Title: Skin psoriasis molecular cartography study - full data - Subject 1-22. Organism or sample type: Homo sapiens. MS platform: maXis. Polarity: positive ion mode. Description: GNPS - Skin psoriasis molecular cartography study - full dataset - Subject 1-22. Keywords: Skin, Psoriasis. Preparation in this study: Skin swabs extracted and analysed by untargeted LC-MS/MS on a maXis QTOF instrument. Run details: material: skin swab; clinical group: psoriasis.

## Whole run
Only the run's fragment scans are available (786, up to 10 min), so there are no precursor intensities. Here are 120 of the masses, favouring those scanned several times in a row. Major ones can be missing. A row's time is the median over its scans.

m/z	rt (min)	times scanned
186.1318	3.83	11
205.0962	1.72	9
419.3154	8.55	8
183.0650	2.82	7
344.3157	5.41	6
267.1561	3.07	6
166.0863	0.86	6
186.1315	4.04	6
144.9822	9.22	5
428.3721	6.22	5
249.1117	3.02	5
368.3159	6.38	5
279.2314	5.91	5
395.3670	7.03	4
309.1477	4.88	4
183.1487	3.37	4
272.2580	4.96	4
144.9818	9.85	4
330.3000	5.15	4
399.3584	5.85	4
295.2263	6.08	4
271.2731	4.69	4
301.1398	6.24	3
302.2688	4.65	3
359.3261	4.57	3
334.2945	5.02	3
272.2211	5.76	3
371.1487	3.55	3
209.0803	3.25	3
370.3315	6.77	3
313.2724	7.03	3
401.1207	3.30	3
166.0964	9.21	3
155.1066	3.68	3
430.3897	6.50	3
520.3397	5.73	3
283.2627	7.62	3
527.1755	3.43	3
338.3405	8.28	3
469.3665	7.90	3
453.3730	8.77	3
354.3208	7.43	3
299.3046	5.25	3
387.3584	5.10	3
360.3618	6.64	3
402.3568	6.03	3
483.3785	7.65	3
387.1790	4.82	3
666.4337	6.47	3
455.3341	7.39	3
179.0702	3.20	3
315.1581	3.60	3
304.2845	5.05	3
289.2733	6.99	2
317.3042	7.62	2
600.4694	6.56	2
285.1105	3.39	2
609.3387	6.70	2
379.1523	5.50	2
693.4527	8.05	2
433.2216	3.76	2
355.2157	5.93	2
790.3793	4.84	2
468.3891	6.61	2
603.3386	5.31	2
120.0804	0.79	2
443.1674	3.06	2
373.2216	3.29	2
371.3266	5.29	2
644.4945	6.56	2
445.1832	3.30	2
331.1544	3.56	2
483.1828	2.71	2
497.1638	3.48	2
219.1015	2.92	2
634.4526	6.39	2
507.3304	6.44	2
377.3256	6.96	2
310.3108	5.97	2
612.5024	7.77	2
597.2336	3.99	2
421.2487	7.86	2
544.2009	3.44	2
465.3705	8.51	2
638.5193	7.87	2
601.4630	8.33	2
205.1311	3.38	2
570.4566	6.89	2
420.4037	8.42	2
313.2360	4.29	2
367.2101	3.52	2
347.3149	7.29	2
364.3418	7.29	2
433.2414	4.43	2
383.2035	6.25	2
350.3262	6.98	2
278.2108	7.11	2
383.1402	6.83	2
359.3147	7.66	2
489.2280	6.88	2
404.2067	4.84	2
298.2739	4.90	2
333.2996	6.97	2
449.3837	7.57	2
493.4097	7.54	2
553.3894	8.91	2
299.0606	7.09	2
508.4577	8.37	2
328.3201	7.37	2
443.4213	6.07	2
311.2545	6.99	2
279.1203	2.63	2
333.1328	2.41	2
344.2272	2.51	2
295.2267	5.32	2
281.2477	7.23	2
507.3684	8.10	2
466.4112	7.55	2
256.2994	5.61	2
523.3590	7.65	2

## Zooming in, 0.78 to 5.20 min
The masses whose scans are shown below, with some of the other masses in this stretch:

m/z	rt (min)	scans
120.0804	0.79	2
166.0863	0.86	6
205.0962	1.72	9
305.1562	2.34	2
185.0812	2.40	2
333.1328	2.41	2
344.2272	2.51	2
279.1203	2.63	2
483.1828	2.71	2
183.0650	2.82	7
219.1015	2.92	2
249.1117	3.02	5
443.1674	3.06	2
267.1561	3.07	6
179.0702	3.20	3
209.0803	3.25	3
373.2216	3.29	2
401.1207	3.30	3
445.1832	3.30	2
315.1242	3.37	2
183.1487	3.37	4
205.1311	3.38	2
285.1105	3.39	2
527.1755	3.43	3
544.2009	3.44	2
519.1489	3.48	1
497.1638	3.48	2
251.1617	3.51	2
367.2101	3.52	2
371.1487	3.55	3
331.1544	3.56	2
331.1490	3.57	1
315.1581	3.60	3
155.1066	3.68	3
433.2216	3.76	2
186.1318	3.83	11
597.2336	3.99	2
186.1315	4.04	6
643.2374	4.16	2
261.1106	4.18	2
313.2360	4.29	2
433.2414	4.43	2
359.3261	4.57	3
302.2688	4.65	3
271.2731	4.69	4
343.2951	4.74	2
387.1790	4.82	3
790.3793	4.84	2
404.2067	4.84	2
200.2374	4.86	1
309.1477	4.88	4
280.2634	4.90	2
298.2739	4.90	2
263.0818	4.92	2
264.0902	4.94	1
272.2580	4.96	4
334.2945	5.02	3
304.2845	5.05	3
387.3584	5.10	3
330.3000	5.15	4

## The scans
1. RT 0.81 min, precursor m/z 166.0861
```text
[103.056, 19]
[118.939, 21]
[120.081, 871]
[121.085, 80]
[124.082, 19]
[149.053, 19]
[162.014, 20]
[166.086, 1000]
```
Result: Best structure, with high confidence: Phenylalanine, NC(Cc1ccccc1)C(=O)O (C9H11NO2, [M+H]+).
Chance of each structure for C9H11NO2 [M+H]+: Phenylalanine, NC(Cc1ccccc1)C(=O)O 0.92 | not listed 0.08

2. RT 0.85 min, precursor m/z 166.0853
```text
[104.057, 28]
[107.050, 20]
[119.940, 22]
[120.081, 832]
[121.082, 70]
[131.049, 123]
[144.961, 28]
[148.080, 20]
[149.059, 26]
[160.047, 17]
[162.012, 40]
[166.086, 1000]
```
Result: Losses: H3N (ammonia) to 149.059, CH2O2 (formic acid (or H2O + CO)) to 120.081. Characteristic ions: 120.081 phenylalanine immonium. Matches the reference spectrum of Phenylalanine. Formula C9H11NO2, ion [M+H]+, structure c1cccc(CC(N)C(=O)O)c1.

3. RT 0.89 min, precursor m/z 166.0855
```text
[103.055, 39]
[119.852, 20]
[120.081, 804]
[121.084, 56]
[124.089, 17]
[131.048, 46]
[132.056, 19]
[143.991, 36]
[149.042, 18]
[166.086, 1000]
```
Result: Fragments: 131.048 C9H7O+, 120.081 C8H10N+, 103.055 C8H7+. The ion is C9H12NO2+.

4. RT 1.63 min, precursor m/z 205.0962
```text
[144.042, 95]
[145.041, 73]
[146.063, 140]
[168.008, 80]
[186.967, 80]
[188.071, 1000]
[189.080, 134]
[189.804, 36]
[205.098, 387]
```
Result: Best structure, with high confidence: Tryptophan, NC(Cc1c[nH]c2ccccc12)C(=O)O (C11H12N2O2, [M+H]+).
Chance of each structure for C11H12N2O2 [M+H]+: Tryptophan, NC(Cc1c[nH]c2ccccc12)C(=O)O 0.92 | not listed 0.08

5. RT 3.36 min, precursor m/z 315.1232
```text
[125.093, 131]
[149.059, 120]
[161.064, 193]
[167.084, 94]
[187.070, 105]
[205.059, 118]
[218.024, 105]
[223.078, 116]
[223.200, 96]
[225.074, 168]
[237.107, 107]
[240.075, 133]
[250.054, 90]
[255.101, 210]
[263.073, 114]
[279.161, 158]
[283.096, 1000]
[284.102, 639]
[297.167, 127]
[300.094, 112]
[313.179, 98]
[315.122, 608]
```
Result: Assigned ions: 283.096 C17H15O4+, 255.101 C16H15O3+. Ion C18H19O5+, likely [M+H]+ of C18H18O5; structure open.

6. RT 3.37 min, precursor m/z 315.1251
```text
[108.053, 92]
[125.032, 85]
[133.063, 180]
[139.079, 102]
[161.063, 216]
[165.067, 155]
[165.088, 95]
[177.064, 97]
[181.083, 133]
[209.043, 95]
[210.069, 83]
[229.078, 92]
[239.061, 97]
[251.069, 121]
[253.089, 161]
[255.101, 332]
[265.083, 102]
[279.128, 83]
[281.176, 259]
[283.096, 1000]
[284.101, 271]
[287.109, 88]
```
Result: The ion is C18H19O5+. This scan alone may not settle the call.

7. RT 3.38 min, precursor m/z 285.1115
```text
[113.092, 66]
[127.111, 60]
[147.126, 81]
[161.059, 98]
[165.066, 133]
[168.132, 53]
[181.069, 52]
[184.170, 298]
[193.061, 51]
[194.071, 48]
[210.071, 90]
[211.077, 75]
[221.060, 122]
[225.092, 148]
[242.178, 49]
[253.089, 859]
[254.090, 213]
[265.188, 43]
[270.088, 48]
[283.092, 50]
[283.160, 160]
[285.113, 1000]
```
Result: Assigned ions: 225.092 C15H13O2+, 221.060 C15H9O2+. Ion C17H17O4+, likely [M+H]+ of C17H16O4; structure open. Some main peaks are unassigned, so the spectrum may be mixed.

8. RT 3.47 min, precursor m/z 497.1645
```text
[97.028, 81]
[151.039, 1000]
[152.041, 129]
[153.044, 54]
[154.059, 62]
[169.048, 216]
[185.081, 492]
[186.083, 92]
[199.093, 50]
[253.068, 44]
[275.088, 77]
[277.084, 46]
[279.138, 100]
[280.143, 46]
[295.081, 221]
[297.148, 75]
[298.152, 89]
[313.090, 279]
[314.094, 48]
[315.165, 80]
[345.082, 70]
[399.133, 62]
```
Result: Fragments: 185.081 C9H13O4+, 151.039 C8H7O3+. Ion C23H29O12+, likely [M+H]+ of C23H28O12; structure open.
Chance of each structure for C23H28O12 [M+H]+: COc1cc(C(=O)OCC2OC(Oc3cc(OC)c(OC)c(OC)c3)C(O)C(O)C2O)ccc1O 0.44 | not listed 0.56

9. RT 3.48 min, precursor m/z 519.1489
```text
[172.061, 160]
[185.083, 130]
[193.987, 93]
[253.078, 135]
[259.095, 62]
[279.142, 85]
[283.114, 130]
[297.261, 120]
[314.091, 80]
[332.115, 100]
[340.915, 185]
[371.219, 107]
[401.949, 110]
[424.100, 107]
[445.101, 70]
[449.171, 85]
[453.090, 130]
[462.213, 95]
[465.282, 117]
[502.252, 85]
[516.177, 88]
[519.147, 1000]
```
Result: Elutes with scan 8, and together they fit one molecule, C23H28O12, as [M+H]+ there and [M+Na]+ here. That would make the ion C23H28NaO12+.

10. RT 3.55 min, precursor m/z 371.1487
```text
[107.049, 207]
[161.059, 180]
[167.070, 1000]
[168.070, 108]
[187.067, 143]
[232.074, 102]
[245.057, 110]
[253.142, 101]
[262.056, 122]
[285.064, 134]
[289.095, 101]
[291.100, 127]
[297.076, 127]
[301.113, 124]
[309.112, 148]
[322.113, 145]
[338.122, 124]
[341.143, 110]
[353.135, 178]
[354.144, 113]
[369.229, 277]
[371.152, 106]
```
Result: Peaks explained: 353.135 C21H21O5+, 309.112 C19H17O4+, 291.100 C19H15O3+, 167.070 C9H11O3+, 161.059 C10H9O2+, 107.049 C7H7O+. The ion is C21H23O6+.

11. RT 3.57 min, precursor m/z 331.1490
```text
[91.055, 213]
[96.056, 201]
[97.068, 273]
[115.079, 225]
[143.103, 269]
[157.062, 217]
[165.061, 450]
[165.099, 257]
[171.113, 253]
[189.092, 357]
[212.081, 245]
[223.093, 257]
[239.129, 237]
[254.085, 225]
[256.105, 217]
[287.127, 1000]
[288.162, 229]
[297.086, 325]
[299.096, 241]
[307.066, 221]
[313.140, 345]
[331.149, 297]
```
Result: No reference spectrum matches. No formula scored well. Losses from the precursor: H2O to 313.140. Small ions: 91.055 C7H7+. Commonly read as 91.055 (benzyl or tropylium), though other structures fit.

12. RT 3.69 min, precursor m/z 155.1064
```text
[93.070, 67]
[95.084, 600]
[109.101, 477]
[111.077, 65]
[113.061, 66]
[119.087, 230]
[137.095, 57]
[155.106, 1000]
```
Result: Assigned product ions: 109.101 C8H13+, 95.084 C7H11+. Ion C9H15O2+, likely [M+H]+ of C9H14O2; structure open.
Chance of each structure for C9H14O2 [M+H]+: Octahydrocoumarin, trans-(-)-, O=C1CCC2CCCCC2O1 0.33 | 5-pent-1-enyloxolan-2-one, CCCC=CC1CCC(=O)O1 0.18 | 5-(3-methylbut-1-enyl)oxolan-2-one, CC(C)C=CC1CCC(=O)O1 0.05 | 5-(2,2-dimethylcyclopropyl)oxolan-2-one, CC1(C)CC1C1CCC(=O)O1 0.03 | not listed 0.41

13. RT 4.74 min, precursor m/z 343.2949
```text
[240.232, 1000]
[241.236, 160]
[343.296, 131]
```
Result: The ion is C19H39N2O3+. Likely class: Carboxylic acids and derivatives.

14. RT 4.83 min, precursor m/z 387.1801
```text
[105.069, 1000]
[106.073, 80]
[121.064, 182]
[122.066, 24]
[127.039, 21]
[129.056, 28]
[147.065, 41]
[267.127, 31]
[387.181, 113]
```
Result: Fragments: 147.065 C6H11O4+, 121.064 C8H9O+, 105.069 C8H9+. Tentatively Cc1ccc(C2OC3COC(c4ccc(C)cc4)OC3C(C(O)CO)O2)cc1 (C22H26O6, [M+H]+).
Chance of each structure for C22H26O6 [M+H]+: Cc1ccc(C2OC3COC(c4ccc(C)cc4)OC3C(C(O)CO)O2)cc1 0.50 | Cc1ccc(C2OCC(C3OC(c4ccc(C)cc4)OC3C(O)CO)O2)cc1 0.05 | Cc1ccc(C2OCC(C(O)C(O)C3COC(c4ccc(C)cc4)O3)O2)cc1 0.04 | not listed 0.41

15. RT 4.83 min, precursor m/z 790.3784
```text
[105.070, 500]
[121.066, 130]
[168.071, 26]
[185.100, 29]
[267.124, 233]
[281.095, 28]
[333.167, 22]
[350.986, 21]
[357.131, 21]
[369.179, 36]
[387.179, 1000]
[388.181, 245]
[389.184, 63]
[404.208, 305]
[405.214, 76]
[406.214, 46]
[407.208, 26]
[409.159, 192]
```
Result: Elutes with scan 14, and together they fit one molecule, C22H26O6, as [M+H]+ there and [2M+NH4]+ here. That would make the ion C44H56NO12+.

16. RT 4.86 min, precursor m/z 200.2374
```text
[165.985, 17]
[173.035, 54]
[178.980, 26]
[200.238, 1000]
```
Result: The ion is C13H30N+.

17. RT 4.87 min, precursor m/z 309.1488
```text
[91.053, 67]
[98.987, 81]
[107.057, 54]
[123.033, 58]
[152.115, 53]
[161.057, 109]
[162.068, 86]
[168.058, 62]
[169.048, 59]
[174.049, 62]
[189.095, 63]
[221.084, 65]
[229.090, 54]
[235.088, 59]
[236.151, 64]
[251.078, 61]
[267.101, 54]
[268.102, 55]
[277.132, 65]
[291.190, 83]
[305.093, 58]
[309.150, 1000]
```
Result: Best ion formula, uncertain: C20H21O3+. This scan alone may not settle the call.

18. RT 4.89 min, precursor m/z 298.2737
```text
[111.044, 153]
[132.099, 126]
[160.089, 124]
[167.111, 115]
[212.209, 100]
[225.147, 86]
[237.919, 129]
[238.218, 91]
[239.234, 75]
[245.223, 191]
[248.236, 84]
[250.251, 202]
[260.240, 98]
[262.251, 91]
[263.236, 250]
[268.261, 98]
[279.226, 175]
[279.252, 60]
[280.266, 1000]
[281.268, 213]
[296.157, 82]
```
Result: Assigned product ions: 263.236 C18H31O+, 262.251 C18H32N+, 250.251 C17H32N+, 248.236 C17H30N+, 238.218 C15H28NO+, 111.044 C6H7O2+. The ion is C18H36NO2+.

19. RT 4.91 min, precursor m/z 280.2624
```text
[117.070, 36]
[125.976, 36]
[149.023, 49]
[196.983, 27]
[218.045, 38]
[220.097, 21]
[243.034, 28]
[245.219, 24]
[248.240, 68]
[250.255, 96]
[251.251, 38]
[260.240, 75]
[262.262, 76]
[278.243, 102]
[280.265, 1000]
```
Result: Best ion formula, uncertain: C18H34NO+. This scan alone may not settle the call.

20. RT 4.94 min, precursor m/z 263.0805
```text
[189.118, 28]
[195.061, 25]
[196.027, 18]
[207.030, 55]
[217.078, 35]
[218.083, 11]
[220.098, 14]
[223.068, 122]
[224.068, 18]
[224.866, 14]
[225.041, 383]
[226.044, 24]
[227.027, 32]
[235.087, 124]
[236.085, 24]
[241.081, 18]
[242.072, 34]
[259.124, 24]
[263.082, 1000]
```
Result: Likely siloxane background ion.

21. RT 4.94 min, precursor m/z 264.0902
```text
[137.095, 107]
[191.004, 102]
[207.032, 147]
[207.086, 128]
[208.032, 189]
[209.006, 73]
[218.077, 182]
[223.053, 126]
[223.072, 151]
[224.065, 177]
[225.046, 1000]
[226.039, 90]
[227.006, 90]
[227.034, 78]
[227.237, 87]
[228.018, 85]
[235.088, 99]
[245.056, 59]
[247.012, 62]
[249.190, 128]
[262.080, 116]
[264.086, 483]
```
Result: Likely siloxane background ion. This scan alone may not settle the call.

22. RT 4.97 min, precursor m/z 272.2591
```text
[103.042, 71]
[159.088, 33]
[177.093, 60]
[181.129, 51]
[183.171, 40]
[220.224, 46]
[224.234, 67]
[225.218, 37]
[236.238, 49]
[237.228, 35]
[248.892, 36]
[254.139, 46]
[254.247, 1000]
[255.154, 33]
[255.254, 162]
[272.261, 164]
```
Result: Ion C16H34NO2+, likely [M+H]+ of C16H33NO2; structure open. This scan alone may not settle the call.

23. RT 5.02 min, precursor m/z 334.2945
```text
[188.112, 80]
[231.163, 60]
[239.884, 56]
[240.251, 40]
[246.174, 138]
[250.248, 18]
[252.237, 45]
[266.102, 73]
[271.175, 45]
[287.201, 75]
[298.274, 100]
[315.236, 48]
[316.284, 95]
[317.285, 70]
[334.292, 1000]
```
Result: Best ion formula, uncertain: C18H40NO4+. This scan alone may not settle the call.

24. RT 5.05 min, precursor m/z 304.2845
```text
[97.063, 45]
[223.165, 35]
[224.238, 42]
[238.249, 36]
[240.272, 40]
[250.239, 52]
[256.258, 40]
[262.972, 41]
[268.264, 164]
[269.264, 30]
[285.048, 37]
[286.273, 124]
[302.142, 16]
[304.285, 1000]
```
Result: Peaks explained: 286.273 C17H36NO2+, 268.264 C17H34NO+, 224.238 C15H30N+. Best ion formula, uncertain: C17H38NO3+.

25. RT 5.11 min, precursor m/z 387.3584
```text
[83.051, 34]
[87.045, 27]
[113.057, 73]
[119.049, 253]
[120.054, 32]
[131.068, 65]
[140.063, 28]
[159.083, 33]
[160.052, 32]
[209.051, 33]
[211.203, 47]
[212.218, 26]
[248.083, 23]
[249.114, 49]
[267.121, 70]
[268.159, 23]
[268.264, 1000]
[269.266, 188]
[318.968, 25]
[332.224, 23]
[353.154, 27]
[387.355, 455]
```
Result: Tentatively CCCCCCCCCCCCCC(=O)NCCC[N+](C)(C)CC(O)CO or a related isomer (C22H47N2O3, [M]+). This scan alone may not settle the call.

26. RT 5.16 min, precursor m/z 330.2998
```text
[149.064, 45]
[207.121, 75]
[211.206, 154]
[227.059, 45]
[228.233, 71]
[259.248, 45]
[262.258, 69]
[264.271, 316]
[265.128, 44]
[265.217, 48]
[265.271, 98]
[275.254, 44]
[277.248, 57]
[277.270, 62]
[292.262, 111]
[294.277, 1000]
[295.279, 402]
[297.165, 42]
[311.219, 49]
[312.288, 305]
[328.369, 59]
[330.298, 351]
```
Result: The ion is C19H40NO3+. This scan alone may not settle the call.

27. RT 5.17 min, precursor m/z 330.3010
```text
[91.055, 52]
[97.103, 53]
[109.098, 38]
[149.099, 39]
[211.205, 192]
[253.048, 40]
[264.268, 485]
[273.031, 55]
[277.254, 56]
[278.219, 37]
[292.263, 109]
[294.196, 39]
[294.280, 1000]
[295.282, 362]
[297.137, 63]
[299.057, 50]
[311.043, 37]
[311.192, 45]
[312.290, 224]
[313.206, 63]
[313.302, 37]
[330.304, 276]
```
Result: Ion C19H40NO3+, likely [M+H]+ of C19H39NO3; structure open.

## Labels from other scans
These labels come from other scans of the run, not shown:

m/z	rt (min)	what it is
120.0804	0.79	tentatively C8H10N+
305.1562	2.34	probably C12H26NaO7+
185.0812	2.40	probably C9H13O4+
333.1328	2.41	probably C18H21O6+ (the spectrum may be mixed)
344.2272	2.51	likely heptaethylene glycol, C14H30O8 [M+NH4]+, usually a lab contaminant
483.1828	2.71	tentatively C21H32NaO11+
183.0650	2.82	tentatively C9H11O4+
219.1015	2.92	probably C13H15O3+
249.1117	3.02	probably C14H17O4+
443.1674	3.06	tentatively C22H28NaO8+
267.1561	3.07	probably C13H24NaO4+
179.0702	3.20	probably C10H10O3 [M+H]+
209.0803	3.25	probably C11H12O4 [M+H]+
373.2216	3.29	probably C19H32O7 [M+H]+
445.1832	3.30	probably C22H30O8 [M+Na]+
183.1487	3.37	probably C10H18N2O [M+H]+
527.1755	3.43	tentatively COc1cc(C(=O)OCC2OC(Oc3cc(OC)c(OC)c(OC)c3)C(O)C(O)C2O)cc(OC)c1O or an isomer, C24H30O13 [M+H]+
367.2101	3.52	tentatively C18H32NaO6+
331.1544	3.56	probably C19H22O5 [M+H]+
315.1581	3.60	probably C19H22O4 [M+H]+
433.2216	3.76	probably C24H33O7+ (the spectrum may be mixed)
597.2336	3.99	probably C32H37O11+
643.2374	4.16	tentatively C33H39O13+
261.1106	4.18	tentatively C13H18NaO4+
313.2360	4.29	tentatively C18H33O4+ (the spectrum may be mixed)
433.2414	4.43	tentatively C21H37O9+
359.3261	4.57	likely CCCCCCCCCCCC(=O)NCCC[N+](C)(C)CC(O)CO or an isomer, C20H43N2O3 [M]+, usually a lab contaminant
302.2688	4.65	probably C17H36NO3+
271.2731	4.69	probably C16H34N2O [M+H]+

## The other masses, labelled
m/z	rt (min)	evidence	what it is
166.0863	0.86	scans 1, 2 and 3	Phenylalanine, C9H11NO2 [M+H]+
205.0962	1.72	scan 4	Tryptophan, C11H12N2O2 [M+H]+
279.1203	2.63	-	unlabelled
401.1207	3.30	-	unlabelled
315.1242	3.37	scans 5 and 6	probably C18H18O5 [M+H]+
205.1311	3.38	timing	probably [M+Na]+ of the molecule that gives 183.1487 (C10H18N2O)
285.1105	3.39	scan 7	probably C17H16O4 [M+H]+ (the spectrum may be mixed)
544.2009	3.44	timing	probably [M+NH4]+ of the molecule that gives 527.1755 (C24H30O13)
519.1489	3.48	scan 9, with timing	probably [M+Na]+ of the molecule that gives 497.1638 (C23H28O12)
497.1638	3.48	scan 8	probably C23H28O12 [M+H]+
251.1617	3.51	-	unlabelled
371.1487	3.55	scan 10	C21H23O6+
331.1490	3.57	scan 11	unlabelled
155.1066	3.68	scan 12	probably C9H14O2 [M+H]+
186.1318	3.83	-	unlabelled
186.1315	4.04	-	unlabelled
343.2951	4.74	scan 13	C19H39N2O3+
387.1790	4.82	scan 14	tentatively Cc1ccc(C2OC3COC(c4ccc(C)cc4)OC3C(C(O)CO)O2)cc1, C22H26O6 [M+H]+
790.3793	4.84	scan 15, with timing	probably [2M+NH4]+ of the molecule that gives 387.1790 (C22H26O6)
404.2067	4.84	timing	probably [M+NH4]+ of the molecule that gives 387.1790 (C22H26O6)
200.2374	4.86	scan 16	probably C13H30N+
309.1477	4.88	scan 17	tentatively C20H21O3+
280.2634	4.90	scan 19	tentatively C18H34NO+
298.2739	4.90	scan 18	probably C18H36NO2+
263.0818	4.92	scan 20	probably a siloxane background ion
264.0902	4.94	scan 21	probably a siloxane background ion
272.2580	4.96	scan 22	probably C16H33NO2 [M+H]+
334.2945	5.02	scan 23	tentatively C18H40NO4+
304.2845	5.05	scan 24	tentatively C17H38NO3+
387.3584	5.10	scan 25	tentatively CCCCCCCCCCCCCC(=O)NCCC[N+](C)(C)CC(O)CO or an isomer, C22H47N2O3 [M]+, usually a lab contaminant
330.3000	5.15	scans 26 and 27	probably C19H39NO3 [M+H]+

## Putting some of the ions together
- At 3.37 min, 2 masses probably come from one molecule, C10H18N2O: 183.1487 [M+H]+ and 205.1311 [M+Na]+.
- At 3.43 min, 2 masses probably come from one molecule, tentatively COc1cc(C(=O)OCC2OC(Oc3cc(OC)c(OC)c(OC)c3)C(O)C(O)C2O)cc(OC)c1O or an isomer (C24H30O13): 527.1755 [M+H]+ and 544.2009 [M+NH4]+.
- At 3.48 min, 2 masses probably come from one molecule, C23H28O12: 497.1638 [M+H]+ and 519.1489 [M+Na]+.
- At 4.82 min, 3 masses probably come from one molecule, tentatively Cc1ccc(C2OC3COC(c4ccc(C)cc4)OC3C(C(O)CO)O2)cc1 (C22H26O6): 387.1790 [M+H]+, 404.2067 [M+NH4]+ and 790.3793 [2M+NH4]+.